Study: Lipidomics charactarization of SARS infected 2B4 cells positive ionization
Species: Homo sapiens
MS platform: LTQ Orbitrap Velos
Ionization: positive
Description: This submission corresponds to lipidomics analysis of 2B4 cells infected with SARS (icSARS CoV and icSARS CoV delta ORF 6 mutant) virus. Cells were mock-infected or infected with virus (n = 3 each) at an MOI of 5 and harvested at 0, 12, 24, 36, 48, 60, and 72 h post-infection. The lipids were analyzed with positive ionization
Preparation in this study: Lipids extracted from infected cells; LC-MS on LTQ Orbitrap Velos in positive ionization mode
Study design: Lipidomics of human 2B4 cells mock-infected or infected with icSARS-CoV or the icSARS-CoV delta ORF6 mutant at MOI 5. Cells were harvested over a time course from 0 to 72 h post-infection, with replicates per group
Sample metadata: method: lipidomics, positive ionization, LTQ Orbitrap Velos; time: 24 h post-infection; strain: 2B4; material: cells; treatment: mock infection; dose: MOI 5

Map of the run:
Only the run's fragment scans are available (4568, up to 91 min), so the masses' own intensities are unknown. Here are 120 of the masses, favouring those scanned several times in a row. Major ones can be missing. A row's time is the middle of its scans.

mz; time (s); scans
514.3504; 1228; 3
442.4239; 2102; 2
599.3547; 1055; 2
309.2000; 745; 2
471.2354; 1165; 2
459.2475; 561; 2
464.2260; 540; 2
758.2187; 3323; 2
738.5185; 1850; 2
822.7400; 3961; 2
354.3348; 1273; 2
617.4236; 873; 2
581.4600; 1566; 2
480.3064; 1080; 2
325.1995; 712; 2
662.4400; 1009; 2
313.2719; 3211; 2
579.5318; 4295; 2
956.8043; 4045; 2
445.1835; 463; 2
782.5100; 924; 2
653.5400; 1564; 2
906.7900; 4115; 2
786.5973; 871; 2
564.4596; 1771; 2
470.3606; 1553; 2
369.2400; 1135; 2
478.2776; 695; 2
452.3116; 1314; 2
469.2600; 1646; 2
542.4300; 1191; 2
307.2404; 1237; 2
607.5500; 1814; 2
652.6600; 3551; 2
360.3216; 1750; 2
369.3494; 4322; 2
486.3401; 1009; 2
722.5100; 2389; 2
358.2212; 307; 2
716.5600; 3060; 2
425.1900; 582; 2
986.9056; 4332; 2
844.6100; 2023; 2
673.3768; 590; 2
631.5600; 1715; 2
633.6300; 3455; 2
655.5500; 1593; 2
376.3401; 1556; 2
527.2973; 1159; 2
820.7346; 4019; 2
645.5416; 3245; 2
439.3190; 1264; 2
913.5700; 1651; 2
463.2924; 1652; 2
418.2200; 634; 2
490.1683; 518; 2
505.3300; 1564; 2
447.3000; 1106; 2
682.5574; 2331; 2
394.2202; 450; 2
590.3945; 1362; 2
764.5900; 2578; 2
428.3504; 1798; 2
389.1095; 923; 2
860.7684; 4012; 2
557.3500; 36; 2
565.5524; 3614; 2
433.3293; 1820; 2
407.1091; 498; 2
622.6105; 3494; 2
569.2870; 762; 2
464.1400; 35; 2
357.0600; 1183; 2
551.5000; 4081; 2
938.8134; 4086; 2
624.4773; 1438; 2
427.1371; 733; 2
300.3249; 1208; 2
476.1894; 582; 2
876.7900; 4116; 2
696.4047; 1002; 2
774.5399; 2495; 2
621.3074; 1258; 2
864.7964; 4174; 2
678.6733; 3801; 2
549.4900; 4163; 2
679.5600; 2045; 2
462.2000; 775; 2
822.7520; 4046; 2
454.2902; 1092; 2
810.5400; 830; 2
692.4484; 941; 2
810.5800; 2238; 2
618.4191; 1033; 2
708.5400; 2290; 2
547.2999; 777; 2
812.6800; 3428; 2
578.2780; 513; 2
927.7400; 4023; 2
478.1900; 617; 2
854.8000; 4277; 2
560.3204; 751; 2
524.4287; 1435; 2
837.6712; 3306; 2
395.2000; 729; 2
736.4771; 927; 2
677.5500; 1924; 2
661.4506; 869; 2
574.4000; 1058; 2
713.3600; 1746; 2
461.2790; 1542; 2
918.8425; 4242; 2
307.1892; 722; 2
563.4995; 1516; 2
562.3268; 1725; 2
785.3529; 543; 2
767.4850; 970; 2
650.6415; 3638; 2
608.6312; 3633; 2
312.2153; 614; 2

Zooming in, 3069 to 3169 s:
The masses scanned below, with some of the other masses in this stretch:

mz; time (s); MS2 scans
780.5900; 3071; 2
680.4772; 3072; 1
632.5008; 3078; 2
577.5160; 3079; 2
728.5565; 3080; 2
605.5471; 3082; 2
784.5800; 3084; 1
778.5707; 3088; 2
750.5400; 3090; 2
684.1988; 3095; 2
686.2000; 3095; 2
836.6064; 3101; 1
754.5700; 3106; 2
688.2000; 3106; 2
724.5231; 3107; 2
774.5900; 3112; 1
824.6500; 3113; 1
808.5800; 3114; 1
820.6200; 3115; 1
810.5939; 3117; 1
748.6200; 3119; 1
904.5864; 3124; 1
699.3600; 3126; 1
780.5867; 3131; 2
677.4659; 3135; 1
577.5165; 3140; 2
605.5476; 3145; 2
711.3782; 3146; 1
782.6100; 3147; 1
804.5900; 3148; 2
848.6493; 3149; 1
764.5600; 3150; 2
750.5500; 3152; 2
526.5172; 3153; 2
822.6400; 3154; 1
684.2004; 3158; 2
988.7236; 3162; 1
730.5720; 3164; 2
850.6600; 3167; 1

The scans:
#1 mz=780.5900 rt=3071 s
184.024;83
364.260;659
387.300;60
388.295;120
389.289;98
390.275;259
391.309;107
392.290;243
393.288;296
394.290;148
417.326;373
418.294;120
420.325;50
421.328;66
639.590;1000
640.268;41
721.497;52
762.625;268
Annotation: Ion formula probably C45H83NO7P+. This scan alone may not settle the call. Estimated probability 0.62.
Peak assignments: 364.260 = C18H39NO4P+ | 387.300 = C22H44O3P+ | 388.295 = C21H43NO3P+ | 390.275 = C20H41NO4P+ | 392.290 = C20H43NO4P+ | 418.294 = C25H40NO4+ | 420.325 = C29H42NO+ | 421.328 = C26H45O4+

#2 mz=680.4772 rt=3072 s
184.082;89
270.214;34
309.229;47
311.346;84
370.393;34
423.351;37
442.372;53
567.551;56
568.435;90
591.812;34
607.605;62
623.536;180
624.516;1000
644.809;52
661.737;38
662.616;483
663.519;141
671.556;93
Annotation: Ion formula probably C42H67NO4P+. This ion alone may not settle the call. Much of the strong signal is not assigned to this ion.

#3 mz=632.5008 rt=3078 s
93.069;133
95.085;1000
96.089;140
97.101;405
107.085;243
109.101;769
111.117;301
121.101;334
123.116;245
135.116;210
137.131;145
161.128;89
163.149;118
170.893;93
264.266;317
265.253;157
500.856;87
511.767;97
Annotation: Formula candidates: C42H66NO3+ 0.50. Under C42H66NO3+: assigned product ions: 137.131 C10H17+, 135.116 C10H15+, 123.116 C9H15+, 121.101 C9H13+, 111.117 C8H15+, 109.101 C8H13+, 107.085 C8H11+, 97.101 C7H13+, 95.085 C7H11+, 93.069 C7H9+. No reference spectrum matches.

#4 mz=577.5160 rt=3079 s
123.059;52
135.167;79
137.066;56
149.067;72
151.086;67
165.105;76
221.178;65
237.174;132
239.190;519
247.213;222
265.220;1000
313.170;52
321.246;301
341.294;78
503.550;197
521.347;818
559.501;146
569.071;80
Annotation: Ion formula probably C37H69O4+. This scan alone may not settle the call. Much of the strong signal is not assigned to this ion.

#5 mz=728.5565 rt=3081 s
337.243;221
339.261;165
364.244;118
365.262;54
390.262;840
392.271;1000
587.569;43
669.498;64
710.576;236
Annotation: Ion C41H79NO7P+, likely [M+H]+ of C41H78NO7P; structure open. Estimated probability 0.86. Likely class: Glycerophospholipids. This scan alone may not settle the call.
Peak assignments: 390.262 = C23H36NO4+

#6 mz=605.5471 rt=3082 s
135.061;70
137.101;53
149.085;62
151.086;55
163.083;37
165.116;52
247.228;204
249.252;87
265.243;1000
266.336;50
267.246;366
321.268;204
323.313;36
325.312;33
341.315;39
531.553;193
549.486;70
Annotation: The ion is C39H73O4+. This scan alone may not settle the call.

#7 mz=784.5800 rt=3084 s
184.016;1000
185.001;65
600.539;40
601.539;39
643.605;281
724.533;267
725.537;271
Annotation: Ion formula probably C44H83NO8P+. Estimated probability 0.64.
Peak assignments: 184.016 = C7H7NO3P+

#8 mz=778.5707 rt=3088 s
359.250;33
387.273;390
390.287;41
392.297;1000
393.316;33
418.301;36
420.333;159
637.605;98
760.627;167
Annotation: Ion formula probably C45H81NO7P+.

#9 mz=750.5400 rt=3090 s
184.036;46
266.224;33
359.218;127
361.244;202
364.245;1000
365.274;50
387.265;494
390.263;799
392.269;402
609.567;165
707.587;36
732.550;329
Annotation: The ion is C43H77NO7P+. Estimated probability 0.93. Likely class: Glycerophospholipids. This scan alone may not settle the call.
Peak assignments: 184.036 = C4H11NO5P+ | 359.218 = C15H36O7P+ | 390.263 = C23H36NO4+

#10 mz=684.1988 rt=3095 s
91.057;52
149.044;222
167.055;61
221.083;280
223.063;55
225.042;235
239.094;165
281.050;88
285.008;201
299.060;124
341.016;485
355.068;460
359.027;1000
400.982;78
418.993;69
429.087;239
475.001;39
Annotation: Reads as siloxane background ion. Estimated probability 0.95.

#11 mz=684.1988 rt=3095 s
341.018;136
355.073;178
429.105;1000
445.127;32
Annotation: Reads as siloxane background ion. This scan alone may not settle the call. Estimated probability 0.93.

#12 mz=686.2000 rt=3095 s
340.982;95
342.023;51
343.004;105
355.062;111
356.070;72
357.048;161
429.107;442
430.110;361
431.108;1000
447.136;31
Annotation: Reads as siloxane background ion. This scan alone may not settle the call. Estimated probability 0.93.

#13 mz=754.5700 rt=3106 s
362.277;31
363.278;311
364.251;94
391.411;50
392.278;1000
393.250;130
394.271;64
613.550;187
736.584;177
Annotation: Ion C43H81NO7P+, likely [M+H]+ of C43H80NO7P; structure open. Estimated probability 0.86. Likely class: Glycerophospholipids. This scan alone may not settle the call.
Peak assignments: 392.278 = C23H38NO4+

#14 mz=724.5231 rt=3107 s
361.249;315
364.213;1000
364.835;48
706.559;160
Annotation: Ion formula probably C41H75NO7P+. Estimated probability 0.84. Likely class: Glycerophospholipids. This scan alone may not settle the call.
Peak assignments: 361.249 = C19H38O4P+ | 364.213 = C21H33O3P+•

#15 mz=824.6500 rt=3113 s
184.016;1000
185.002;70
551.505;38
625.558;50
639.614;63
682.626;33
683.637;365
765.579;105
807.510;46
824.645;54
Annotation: Ion formula probably C48H91NO7P+. This scan alone may not settle the call.

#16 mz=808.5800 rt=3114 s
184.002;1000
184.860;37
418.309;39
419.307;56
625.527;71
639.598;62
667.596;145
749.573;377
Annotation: A weak lead: PC 38:5, C46H82NO8P, [M+H]+. This scan alone may not settle the call. Estimated probability 0.67.

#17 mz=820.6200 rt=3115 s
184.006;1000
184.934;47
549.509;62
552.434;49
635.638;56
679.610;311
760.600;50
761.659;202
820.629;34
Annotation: Ion formula probably C48H87NO7P+. This scan alone may not settle the call. Estimated probability 0.64.
Peak assignments: 552.434 = C29H63NO6P+ | 760.600 = C46H83NO5P+

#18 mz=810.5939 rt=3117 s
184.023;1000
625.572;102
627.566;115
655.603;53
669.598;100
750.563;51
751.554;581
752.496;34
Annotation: A weak lead: PC 38:4, C46H84NO8P, [M+H]+. This scan alone may not settle the call. Estimated probability 0.61.
Peak assignments: 184.023 = C7H6NO5+ | 625.572 = C39H77O5+ | 627.566 = C42H75O3+ | 655.603 = C44H79O3+

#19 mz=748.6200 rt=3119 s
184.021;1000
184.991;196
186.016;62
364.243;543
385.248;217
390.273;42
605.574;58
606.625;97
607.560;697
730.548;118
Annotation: Ion formula probably C42H87NO7P+. This scan alone may not settle the call.

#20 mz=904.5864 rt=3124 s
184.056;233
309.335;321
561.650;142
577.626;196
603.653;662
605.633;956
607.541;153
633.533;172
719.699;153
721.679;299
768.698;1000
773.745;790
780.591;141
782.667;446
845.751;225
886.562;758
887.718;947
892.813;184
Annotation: Ion formula probably C47H87NO13P+.

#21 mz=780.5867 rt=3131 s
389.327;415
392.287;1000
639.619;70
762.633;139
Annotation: Ion formula probably C45H83NO7P+.

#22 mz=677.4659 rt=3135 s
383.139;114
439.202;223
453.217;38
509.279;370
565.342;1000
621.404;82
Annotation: Ion formula probably C43H66O4P+. Estimated probability 0.52.
Peak assignments: 383.139 = C22H24O4P+ | 439.202 = C26H32O4P+ | 509.279 = C31H42O4P+ | 565.342 = C35H50O4P+ | 621.404 = C39H58O4P+

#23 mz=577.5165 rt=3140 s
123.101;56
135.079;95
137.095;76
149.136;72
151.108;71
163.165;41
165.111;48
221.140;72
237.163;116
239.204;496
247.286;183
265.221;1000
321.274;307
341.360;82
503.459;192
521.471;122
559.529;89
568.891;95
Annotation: Ion formula probably C37H69O4+.

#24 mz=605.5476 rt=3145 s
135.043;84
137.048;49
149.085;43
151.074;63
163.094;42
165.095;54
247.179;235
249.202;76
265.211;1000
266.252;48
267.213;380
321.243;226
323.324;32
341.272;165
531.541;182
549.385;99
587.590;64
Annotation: The ion is C39H73O4+. This scan alone may not settle the call.

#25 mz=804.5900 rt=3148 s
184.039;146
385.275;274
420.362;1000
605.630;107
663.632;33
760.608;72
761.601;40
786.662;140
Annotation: The ion is C47H83NO7P+. Estimated probability 0.96. Likely class: Glycerophospholipids. This scan alone may not settle the call.
Peak assignments: 184.039 = C11H6NO2+ | 385.275 = C28H35N+• | 420.362 = C30H46N+

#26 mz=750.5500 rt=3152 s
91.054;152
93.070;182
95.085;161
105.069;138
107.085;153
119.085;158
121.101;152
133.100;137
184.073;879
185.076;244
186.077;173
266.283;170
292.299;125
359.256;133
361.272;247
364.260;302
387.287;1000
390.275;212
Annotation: By mass alone: 133.100 C10H13+, 121.101 C9H13+, 119.085 C9H11+, 107.085 C8H11+, 105.069 C8H9+, 95.085 C7H11+, 93.070 C7H9+, 91.054 C7H7+. Often a marker: 91.054 (benzyl or tropylium); isomers are possible. No formula scored well. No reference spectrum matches.

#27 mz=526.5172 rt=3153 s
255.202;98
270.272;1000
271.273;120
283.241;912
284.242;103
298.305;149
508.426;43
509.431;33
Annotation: The ion is C33H68NO3+. This scan alone may not settle the call.

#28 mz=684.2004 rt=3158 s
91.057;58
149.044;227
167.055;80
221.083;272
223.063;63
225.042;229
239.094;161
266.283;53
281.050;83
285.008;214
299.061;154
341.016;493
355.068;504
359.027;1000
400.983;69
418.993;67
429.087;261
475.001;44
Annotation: Reads as siloxane background ion. Estimated probability 0.95.

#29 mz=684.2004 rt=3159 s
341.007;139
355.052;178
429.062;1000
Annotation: Reads as siloxane background ion. This scan alone may not settle the call. Estimated probability 0.93.

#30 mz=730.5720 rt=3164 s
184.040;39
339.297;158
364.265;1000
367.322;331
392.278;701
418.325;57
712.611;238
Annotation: Ion formula probably C41H81NO7P+.

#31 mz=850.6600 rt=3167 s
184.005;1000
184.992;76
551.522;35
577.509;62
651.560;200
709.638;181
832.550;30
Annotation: Ion formula probably C50H93NO7P+. This scan alone may not settle the call. Much of the strong signal is not assigned to this ion.

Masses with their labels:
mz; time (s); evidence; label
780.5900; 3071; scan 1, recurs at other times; tentatively C45H83NO7P+ (perhaps background, or a peak's tail)
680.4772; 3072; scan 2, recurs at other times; tentatively C42H67NO4P+ (the spectrum may be mixed) (perhaps background, or a peak's tail)
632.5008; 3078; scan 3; not assigned
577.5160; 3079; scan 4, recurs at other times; tentatively C37H69O4+ (the spectrum may be mixed) (perhaps background, or a peak's tail)
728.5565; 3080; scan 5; probably C41H78NO7P [M+H]+
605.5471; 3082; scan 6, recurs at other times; probably C39H73O4+ (perhaps background, or a peak's tail)
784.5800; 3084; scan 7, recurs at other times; tentatively C44H83NO8P+ (perhaps background, or a peak's tail)
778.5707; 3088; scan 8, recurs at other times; tentatively C45H81NO7P+ (perhaps background, or a peak's tail)
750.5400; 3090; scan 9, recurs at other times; probably C43H77NO7P+ (perhaps background, or a peak's tail)
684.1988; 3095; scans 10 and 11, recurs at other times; probably a siloxane background ion (perhaps background, or a peak's tail)
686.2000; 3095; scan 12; probably a siloxane background ion
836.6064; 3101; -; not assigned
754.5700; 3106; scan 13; probably C43H80NO7P [M+H]+
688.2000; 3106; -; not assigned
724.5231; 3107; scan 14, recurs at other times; tentatively C41H75NO7P+ (perhaps background, or a peak's tail)
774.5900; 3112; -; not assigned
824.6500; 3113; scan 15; tentatively C48H91NO7P+
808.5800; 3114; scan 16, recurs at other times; tentatively PC 38:5, C46H82NO8P [M+H]+ (perhaps background, or a peak's tail)
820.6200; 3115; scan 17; tentatively C48H87NO7P+
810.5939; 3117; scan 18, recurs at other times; tentatively PC 38:4, C46H84NO8P [M+H]+ (perhaps background, or a peak's tail)
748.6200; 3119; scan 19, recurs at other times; tentatively C42H87NO7P+ (perhaps background, or a peak's tail)
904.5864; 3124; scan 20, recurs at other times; tentatively C47H87NO13P+ (perhaps background, or a peak's tail)
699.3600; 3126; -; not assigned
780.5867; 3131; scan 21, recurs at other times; tentatively C45H83NO7P+ (perhaps background, or a peak's tail)
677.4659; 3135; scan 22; tentatively C43H66O4P+
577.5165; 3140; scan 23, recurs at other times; tentatively C37H69O4+ (perhaps background, or a peak's tail)
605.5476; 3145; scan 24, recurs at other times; probably C39H73O4+ (perhaps background, or a peak's tail)
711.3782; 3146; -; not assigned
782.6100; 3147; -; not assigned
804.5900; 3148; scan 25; probably C47H83NO7P+
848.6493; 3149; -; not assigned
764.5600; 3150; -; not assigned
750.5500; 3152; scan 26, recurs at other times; not assigned (perhaps background, or a peak's tail)
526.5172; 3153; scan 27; probably C33H68NO3+
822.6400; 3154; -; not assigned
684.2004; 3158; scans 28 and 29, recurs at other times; probably a siloxane background ion (perhaps background, or a peak's tail)
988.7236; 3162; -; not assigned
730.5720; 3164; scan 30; tentatively C41H81NO7P+
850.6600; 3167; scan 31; tentatively C50H93NO7P+ (the spectrum may be mixed)